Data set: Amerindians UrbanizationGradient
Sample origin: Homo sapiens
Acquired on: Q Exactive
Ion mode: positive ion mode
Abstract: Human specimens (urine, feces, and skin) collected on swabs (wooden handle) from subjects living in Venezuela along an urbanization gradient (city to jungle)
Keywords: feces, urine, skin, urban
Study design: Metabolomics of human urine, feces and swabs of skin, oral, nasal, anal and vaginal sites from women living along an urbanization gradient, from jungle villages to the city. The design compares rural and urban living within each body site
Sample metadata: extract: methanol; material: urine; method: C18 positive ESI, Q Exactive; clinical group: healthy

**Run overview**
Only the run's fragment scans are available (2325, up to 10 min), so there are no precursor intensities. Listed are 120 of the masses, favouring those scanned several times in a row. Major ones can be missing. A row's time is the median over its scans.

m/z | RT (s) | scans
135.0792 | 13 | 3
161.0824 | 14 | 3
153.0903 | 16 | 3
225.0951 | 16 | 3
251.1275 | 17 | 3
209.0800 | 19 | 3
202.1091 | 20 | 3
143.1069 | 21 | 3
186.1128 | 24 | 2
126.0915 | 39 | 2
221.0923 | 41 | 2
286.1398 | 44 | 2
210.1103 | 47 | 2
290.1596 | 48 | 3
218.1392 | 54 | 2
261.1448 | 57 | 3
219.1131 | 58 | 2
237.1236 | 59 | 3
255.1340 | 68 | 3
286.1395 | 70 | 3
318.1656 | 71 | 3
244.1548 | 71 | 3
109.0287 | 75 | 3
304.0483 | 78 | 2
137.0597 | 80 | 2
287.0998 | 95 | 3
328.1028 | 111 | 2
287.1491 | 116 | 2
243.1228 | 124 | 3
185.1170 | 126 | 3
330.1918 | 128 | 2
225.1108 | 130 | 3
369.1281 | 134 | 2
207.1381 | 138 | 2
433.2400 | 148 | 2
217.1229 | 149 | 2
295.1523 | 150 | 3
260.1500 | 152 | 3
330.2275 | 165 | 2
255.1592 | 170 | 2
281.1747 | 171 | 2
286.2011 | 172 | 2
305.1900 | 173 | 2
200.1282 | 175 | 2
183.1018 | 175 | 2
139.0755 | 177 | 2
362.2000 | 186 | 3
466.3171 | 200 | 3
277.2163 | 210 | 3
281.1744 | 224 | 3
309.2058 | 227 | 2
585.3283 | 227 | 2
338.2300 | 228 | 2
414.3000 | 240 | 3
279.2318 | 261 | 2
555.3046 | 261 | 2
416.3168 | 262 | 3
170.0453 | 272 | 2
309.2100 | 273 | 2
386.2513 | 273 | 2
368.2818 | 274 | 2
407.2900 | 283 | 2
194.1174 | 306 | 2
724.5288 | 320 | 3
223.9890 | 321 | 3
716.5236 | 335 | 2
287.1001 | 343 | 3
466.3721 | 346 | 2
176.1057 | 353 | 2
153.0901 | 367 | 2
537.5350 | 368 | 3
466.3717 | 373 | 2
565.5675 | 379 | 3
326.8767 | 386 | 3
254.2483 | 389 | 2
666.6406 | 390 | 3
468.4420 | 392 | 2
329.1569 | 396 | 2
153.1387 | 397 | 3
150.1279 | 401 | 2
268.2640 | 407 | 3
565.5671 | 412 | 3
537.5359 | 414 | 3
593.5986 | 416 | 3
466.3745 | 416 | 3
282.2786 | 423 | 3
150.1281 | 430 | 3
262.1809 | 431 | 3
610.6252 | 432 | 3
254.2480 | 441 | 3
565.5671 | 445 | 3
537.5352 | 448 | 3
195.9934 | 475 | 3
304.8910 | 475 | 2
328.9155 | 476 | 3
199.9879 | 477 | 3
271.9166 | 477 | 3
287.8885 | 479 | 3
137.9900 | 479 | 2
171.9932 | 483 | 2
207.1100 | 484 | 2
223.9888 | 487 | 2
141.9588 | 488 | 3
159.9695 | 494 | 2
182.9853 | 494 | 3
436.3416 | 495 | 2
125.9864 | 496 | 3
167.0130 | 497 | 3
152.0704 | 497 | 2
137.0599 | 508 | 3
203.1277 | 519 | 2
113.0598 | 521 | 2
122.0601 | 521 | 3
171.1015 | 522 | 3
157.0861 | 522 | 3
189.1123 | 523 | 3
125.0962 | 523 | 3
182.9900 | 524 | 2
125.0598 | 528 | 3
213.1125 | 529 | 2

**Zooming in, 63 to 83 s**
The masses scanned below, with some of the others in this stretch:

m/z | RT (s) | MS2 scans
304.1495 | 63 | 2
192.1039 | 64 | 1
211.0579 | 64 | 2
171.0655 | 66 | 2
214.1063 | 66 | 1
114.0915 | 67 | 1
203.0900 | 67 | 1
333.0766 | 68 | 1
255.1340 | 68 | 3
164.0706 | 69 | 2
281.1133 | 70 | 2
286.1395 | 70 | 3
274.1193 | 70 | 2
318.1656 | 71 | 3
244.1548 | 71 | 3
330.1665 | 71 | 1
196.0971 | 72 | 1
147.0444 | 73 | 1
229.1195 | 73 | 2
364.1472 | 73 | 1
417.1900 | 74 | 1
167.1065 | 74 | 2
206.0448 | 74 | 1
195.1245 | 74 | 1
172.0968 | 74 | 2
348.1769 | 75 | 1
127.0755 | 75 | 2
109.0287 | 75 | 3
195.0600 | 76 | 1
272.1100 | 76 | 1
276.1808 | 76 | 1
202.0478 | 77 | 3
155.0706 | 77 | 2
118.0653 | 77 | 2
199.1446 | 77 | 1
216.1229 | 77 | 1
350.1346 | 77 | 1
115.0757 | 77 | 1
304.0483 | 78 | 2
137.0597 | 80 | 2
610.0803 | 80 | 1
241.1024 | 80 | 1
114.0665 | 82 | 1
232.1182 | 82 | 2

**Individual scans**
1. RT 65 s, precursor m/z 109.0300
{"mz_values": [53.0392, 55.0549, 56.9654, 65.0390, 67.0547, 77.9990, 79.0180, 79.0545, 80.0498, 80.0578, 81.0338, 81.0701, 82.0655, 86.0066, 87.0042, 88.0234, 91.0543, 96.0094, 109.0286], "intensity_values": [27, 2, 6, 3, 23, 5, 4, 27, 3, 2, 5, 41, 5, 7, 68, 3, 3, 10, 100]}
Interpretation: By mass alone: 81.0338 C5H5O+, 79.0180 C5H3O+, 53.0392 C4H5+. Formula: undetermined. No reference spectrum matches.

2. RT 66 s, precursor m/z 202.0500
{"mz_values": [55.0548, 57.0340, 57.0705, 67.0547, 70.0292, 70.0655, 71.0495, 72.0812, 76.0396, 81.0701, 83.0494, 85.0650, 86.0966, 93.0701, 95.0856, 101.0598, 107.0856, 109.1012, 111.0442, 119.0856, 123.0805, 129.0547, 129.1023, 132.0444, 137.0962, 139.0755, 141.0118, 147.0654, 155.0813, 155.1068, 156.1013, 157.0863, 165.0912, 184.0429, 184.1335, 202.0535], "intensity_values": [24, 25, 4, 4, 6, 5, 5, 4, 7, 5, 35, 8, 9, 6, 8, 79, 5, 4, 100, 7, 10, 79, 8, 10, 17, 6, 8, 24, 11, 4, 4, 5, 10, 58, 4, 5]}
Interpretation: By mass alone: 76.0396 C2H6NO2+, 70.0292 C3H4NO+, 57.0340 C3H5O+, 55.0548 C4H7+. Formula: undetermined. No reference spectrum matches.

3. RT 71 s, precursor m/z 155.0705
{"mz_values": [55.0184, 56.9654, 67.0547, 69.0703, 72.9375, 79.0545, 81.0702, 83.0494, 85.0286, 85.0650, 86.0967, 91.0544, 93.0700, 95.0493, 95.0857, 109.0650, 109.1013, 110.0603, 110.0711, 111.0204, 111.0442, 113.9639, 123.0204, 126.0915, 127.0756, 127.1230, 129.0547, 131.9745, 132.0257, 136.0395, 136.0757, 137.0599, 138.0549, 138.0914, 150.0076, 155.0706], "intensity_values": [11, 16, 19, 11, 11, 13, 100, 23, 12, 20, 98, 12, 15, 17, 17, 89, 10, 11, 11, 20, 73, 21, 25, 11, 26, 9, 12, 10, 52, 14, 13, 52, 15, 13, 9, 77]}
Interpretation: Neutral losses: H2O to 137.0599, CO to 127.0756, CH2O2 to 109.0650, C2H2O3 to 81.0702. By mass alone: 95.0857 C7H11+, 93.0700 C7H9+, 91.0544 C7H7+, 85.0650 C5H9O+, 85.0286 C4H5O2+, 83.0494 C5H7O+, 81.0702 C6H9+, 79.0545 C6H7+, 69.0703 C5H9+, 67.0547 C5H7+, 55.0184 C3H3O+. Formula: undetermined. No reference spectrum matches.

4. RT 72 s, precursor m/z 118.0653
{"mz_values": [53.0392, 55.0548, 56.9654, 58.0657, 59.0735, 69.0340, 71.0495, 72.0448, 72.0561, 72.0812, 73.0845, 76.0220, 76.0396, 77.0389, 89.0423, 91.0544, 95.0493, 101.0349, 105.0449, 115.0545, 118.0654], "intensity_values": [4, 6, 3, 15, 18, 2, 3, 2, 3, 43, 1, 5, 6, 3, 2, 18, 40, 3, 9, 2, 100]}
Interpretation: Composition C8H8N+; not identified further.

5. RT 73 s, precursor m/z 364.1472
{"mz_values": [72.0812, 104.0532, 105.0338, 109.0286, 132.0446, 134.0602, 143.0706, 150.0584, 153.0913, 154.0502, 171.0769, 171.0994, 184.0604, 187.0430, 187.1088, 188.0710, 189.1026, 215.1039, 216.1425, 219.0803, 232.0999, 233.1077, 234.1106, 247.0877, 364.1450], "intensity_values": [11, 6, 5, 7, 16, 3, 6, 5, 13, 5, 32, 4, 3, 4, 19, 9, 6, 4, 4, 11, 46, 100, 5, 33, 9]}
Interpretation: Likely formula C24H17N3O ([M+H]+, ion C24H18N3O+). Confidence 0.89.
Assigned peaks:
- 105.0338: C7H5O+
- 132.0446: C8H6NO+
- 219.0803: C16H11O+
- 232.0999: C16H12N2+•
- 233.1077: C16H13N2+
- 247.0877: C16H11N2O+
- 364.1450: C24H18N3O+ precursor

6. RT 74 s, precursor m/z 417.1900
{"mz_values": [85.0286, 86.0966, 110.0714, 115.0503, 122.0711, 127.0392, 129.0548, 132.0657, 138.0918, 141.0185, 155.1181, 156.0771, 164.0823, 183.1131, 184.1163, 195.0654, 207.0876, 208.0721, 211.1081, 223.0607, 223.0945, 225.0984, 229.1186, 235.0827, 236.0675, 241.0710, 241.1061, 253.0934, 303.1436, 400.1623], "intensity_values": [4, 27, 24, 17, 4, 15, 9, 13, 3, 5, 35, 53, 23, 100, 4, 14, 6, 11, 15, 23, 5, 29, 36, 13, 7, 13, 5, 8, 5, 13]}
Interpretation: Neutral losses: NH3 to 400.1623. By mass alone: 132.0657 C5H10NO3+, 115.0503 C4H7N2O2+, 86.0966 C5H12N+. Tentative formulas, best first: C22H26N4NaO3+, score 0.12; C17H30N4O6P+, score 0.08. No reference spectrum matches.

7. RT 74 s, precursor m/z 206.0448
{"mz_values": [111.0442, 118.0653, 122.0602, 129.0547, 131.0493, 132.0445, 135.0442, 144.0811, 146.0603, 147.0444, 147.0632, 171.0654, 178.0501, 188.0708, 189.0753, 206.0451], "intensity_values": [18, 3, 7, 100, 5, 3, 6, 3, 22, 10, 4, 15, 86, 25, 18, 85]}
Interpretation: Likely formula C10H7NO4 ([M+H]+, ion C10H8NO4+).

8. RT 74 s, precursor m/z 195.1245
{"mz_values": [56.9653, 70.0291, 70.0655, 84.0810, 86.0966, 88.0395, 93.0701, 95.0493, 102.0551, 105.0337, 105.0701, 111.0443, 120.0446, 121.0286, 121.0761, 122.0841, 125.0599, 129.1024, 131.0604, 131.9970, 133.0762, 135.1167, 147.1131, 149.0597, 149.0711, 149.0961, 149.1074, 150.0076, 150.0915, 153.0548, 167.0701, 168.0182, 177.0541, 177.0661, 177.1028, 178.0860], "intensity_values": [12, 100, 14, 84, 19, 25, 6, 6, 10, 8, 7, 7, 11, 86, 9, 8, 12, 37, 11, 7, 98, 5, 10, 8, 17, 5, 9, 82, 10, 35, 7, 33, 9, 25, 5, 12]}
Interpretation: By mass alone: 149.1074 C9H13N2+, 135.1167 C10H15+, 133.0762 C8H9N2+, 121.0761 C7H9N2+, 86.0966 C5H12N+, 84.0810 C5H10N+, 70.0655 C4H8N+, 70.0291 C3H4NO+. Formula: undetermined. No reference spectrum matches.

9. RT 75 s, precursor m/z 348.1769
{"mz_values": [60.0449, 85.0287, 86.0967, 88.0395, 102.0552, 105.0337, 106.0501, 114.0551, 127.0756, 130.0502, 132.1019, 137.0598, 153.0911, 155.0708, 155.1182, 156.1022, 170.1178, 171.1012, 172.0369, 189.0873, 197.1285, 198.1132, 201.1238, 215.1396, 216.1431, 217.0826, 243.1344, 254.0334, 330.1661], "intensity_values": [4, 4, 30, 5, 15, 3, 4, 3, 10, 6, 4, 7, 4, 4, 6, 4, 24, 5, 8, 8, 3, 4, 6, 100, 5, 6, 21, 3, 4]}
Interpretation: Likely formula C14H25N3O7 ([M+H]+, ion C14H26N3O7+). Confidence 0.92.
Assigned peaks:
- 85.0287: C4H5O2+
- 86.0967: C5H12N+
- 88.0395: C3H6NO2+
- 102.0552: C4H8NO2+
- 127.0756: C7H11O2+
- 130.0502: C5H8NO3+
- 137.0598: C8H9O2+
- 155.1182: C8H15N2O+
- 170.1178: C9H16NO2+
- 171.1012: C9H15O3+
- 189.0873: C7H13N2O4+
- 198.1132: C10H16NO3+
- 201.1238: C9H17N2O3+
- 215.1396: C10H19N2O3+
- 217.0826: C8H13N2O5+
- 243.1344: C11H19N2O4+

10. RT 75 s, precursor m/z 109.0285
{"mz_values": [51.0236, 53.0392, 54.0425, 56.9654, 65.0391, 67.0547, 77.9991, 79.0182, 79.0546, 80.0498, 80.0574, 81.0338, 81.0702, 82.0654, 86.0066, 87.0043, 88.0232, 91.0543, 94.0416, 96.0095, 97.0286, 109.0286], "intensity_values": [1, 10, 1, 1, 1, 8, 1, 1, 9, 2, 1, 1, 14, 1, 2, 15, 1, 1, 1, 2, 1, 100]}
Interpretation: Composition C6H5O2+; not identified further.

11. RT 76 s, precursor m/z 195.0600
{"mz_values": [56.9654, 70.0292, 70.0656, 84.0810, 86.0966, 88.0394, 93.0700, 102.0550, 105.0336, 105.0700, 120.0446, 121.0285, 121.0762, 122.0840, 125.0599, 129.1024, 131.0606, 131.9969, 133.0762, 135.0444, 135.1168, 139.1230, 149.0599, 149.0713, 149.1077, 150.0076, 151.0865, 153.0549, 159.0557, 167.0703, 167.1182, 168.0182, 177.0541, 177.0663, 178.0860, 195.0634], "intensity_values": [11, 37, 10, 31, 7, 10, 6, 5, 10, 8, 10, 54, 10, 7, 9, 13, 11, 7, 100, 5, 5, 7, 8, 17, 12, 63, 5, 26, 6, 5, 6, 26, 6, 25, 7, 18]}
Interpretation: By mass alone: 133.0762 C8H9N2+, 131.0606 C8H7N2+, 121.0762 C7H9N2+, 105.0700 C8H9+, 93.0700 C7H9+, 88.0394 C3H6NO2+, 70.0656 C4H8N+, 70.0292 C3H4NO+. Formula: undetermined. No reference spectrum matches.

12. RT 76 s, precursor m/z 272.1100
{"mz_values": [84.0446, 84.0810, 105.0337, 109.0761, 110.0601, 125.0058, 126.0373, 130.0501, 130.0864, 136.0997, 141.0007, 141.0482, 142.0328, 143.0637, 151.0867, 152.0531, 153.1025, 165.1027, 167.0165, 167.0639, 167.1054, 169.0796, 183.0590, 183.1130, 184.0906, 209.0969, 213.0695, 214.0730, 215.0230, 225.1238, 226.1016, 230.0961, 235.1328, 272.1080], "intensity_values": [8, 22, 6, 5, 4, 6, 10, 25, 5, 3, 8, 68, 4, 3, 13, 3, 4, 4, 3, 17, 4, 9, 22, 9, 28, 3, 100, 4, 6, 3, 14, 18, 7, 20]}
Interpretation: By mass alone: 130.0501 C5H8NO3+, 84.0810 C5H10N+, 84.0446 C4H6NO+. Formula: undetermined. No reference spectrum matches.

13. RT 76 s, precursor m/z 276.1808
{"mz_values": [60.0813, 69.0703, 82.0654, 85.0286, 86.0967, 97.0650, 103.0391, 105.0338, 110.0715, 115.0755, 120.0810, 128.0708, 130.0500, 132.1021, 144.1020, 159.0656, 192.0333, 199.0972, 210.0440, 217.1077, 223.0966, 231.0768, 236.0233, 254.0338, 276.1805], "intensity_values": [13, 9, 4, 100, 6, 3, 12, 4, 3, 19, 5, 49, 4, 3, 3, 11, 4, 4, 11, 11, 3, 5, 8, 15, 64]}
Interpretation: Fragments are those of a acylcarnitine. Mass fits CAR 6:0;O, C13H25NO5, as [M+H]+. Only the carbons, unsaturation and extra oxygens of the chain are known.
Assigned peaks:
- 60.0813: C3H10N+
- 69.0703: C5H9+
- 82.0654: C5H8N+
- 85.0286: C4H5O2+
- 86.0967: C5H12N+
- 103.0391: C4H7O3+
- 115.0755: C6H11O2+
- 120.0810: C8H10N+
- 128.0708: C6H10NO2+
- 159.0656: C7H11O4+
- 199.0972: C10H15O4+
- 217.1077: C10H17O5+ (C3H9N lost)
- 276.1805: C13H26NO5+ precursor

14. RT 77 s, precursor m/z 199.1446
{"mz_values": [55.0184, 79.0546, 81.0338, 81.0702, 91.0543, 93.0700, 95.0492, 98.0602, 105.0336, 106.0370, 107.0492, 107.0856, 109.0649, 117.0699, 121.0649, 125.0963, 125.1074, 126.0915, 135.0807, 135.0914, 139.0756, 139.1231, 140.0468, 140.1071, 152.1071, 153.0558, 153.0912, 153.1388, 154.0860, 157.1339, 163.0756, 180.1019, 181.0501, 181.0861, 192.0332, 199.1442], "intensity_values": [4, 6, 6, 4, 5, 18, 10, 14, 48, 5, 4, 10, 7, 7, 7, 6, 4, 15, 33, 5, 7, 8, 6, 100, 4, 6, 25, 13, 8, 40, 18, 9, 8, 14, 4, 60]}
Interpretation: Likely formula C10H18N2O2 ([M+H]+, ion C10H19N2O2+). Confidence 0.83.
Assigned peaks:
- 79.0546: C6H7+
- 81.0338: C5H5O+
- 81.0702: C6H9+
- 91.0543: C7H7+
- 93.0700: C7H9+
- 95.0492: C6H7O+
- 98.0602: C5H8NO+
- 105.0336: C7H5O+
- 107.0492: C7H7O+
- 107.0856: C8H11+ (C2H8N2O2 lost)
- 109.0649: C7H9O+ (C3H10N2O lost)
- 117.0699: C9H9+
- 121.0649: C8H9O+
- 125.0963: C8H13O+ (C2H6N2O lost)
- 126.0915: C7H12NO+ (C3H7NO lost)
- 135.0807: C9H11O+
- 135.0914: C8H11N2+
- 139.0756: C8H11O2+ (C2H8N2 lost)
- 139.1231: C8H15N2+ (C2H4O2 lost)
- 140.1071: C8H14NO+ (C2H5NO lost)
- 152.1071: C9H14NO+ (CH5NO lost)
- 153.0912: C9H13O2+ (CH6N2 lost)
- 153.1388: C9H17N2+ (CH2O2 lost)
- 154.0860: C8H12NO2+ (C2H7N lost)
- 157.1339: C8H17N2O+ (C2H2O lost)
- 199.1442: C10H19N2O2+ precursor

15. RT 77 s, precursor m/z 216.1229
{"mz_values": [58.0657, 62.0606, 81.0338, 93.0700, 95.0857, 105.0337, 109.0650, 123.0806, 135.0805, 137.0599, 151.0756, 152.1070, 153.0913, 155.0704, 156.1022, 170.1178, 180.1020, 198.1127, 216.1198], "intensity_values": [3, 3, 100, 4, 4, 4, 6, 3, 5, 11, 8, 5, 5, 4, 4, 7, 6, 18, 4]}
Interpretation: Composition C10H18NO4+; not identified further. Confidence 0.99.
Assigned peaks:
- 81.0338: C5H5O+
- 109.0650: C7H9O+
- 135.0805: C9H11O+
- 137.0599: C8H9O2+
- 151.0756: C9H11O2+
- 152.1070: C9H14NO+ (CH2O2 + H2O lost)
- 153.0913: C9H13O2+ (CH5NO2 lost)
- 156.1022: C8H14NO2+ (C2H4O2 lost)
- 170.1178: C9H16NO2+ (CH2O2 lost)
- 180.1020: C10H14NO2+ (2 H2O lost)
- 198.1127: C10H16NO3+ (H2O lost)

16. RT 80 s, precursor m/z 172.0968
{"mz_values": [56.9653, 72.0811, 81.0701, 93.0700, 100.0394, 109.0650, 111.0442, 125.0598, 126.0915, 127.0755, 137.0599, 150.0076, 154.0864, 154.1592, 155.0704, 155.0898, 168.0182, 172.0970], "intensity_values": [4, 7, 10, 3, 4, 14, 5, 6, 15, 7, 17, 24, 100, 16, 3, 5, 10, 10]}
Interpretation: Composition C8H14NO3+; not identified further. Confidence 1.00.
Assigned peaks:
- 72.0811: C4H10N+
- 81.0701: C6H9+ (C2H5NO3 lost)
- 100.0394: C4H6NO2+ (C4H8O lost)
- 109.0650: C7H9O+ (CH5NO2 lost)
- 111.0442: C6H7O2+ (C2H7NO lost)
- 125.0598: C7H9O2+ (CH5NO lost)
- 126.0915: C7H12NO+ (CH2O2 lost)
- 127.0755: C7H11O2+ (CH3NO lost)
- 137.0599: C8H9O2+ (H2O + NH3 lost)
- 154.0864: C8H12NO2+ (H2O lost)
- 172.0970: C8H14NO3+ precursor

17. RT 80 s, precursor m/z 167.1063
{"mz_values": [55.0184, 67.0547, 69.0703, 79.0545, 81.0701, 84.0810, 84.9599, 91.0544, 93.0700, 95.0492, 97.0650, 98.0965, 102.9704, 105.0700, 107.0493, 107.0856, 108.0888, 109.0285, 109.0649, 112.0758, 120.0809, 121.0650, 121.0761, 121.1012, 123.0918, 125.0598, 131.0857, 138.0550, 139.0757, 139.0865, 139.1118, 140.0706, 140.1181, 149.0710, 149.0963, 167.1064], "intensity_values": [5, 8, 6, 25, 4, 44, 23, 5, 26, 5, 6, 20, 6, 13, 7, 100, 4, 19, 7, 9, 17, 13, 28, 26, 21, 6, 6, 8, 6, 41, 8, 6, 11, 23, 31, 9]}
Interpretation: Neutral losses: H2O to 149.0963, CH2O2 to 121.1012, C2H6O to 121.0650, C2H4O2 to 107.0856. By mass alone: 123.0918 C7H11N2+, 121.1012 C9H13+, 121.0761 C7H9N2+, 120.0809 C8H10N+, 107.0856 C8H11+, 105.0700 C8H9+, 98.0965 C6H12N+, 93.0700 C7H9+, 79.0545 C6H7+, 69.0703 C5H9+, 67.0547 C5H7+, 55.0184 C3H3O+. Formula: undetermined. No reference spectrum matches.

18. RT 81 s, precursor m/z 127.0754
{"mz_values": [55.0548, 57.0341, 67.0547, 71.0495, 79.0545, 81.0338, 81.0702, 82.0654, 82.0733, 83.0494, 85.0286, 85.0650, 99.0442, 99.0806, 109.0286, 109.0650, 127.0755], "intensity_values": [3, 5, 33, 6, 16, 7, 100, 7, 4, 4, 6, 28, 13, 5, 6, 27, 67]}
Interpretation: Composition C7H11O2+; not identified further. Confidence 1.00.
Assigned peaks:
- 57.0341: C3H5O+ (C4H6O lost)
- 67.0547: C5H7+ (C2H4O2 lost)
- 71.0495: C4H7O+ (C3H4O lost)
- 79.0545: C6H7+ (CH4O2 lost)
- 81.0338: C5H5O+ (C2H6O lost)
- 81.0702: C6H9+ (CH2O2 lost)
- 85.0286: C4H5O2+ (C3H6 lost)
- 85.0650: C5H9O+ (C2H2O lost)
- 99.0442: C5H7O2+ (C2H4 lost)
- 99.0806: C6H11O+ (CO lost)
- 109.0650: C7H9O+ (H2O lost)
- 127.0755: C7H11O2+ precursor

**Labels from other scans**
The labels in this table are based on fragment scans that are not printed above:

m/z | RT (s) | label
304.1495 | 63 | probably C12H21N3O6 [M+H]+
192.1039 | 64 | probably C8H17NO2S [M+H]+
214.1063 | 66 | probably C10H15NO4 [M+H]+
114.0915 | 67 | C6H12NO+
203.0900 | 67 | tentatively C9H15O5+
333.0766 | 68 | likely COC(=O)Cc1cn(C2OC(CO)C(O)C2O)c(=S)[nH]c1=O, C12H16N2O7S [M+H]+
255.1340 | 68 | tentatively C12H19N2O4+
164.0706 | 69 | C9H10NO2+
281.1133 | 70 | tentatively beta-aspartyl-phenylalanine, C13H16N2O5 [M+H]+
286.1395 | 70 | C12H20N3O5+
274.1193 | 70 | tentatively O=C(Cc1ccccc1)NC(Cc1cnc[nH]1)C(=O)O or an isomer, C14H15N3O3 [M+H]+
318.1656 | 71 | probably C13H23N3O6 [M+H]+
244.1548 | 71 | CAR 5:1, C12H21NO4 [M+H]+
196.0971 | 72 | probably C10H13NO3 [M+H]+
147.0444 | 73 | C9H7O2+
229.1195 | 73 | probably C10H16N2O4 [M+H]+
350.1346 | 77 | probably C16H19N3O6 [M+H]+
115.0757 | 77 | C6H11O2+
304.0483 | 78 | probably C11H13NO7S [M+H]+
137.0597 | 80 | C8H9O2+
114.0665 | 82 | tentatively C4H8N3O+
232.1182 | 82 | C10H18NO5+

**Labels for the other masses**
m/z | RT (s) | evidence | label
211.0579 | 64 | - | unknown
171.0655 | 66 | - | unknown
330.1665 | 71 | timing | probably [M+H-H2O]+ of the molecule that gives 348.1769 (C14H25N3O7)
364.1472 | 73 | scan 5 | probably C24H17N3O [M+H]+
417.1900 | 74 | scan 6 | unknown
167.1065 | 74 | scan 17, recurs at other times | unknown (perhaps background, or a peak's tail)
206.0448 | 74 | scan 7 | probably C10H7NO4 [M+H]+
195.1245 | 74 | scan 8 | unknown
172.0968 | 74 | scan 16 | C8H14NO3+
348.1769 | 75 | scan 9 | probably C14H25N3O7 [M+H]+
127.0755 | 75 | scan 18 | C7H11O2+
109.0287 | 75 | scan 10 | probably C6H5O2+
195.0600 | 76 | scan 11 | unknown
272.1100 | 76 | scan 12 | unknown
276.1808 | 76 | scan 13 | CAR 6:0;O, C13H25NO5 [M+H]+
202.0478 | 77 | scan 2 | unknown
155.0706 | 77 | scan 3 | unknown
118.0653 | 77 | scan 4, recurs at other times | probably C8H8N+ (perhaps background, or a peak's tail)
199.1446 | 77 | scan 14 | probably C10H18N2O2 [M+H]+
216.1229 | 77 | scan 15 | C10H18NO4+
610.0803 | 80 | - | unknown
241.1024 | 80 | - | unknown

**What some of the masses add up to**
- At 75 s, 2 masses probably come from one molecule, C14H25N3O7: 348.1769 [M+H]+ and 330.1665 [M+H-H2O]+.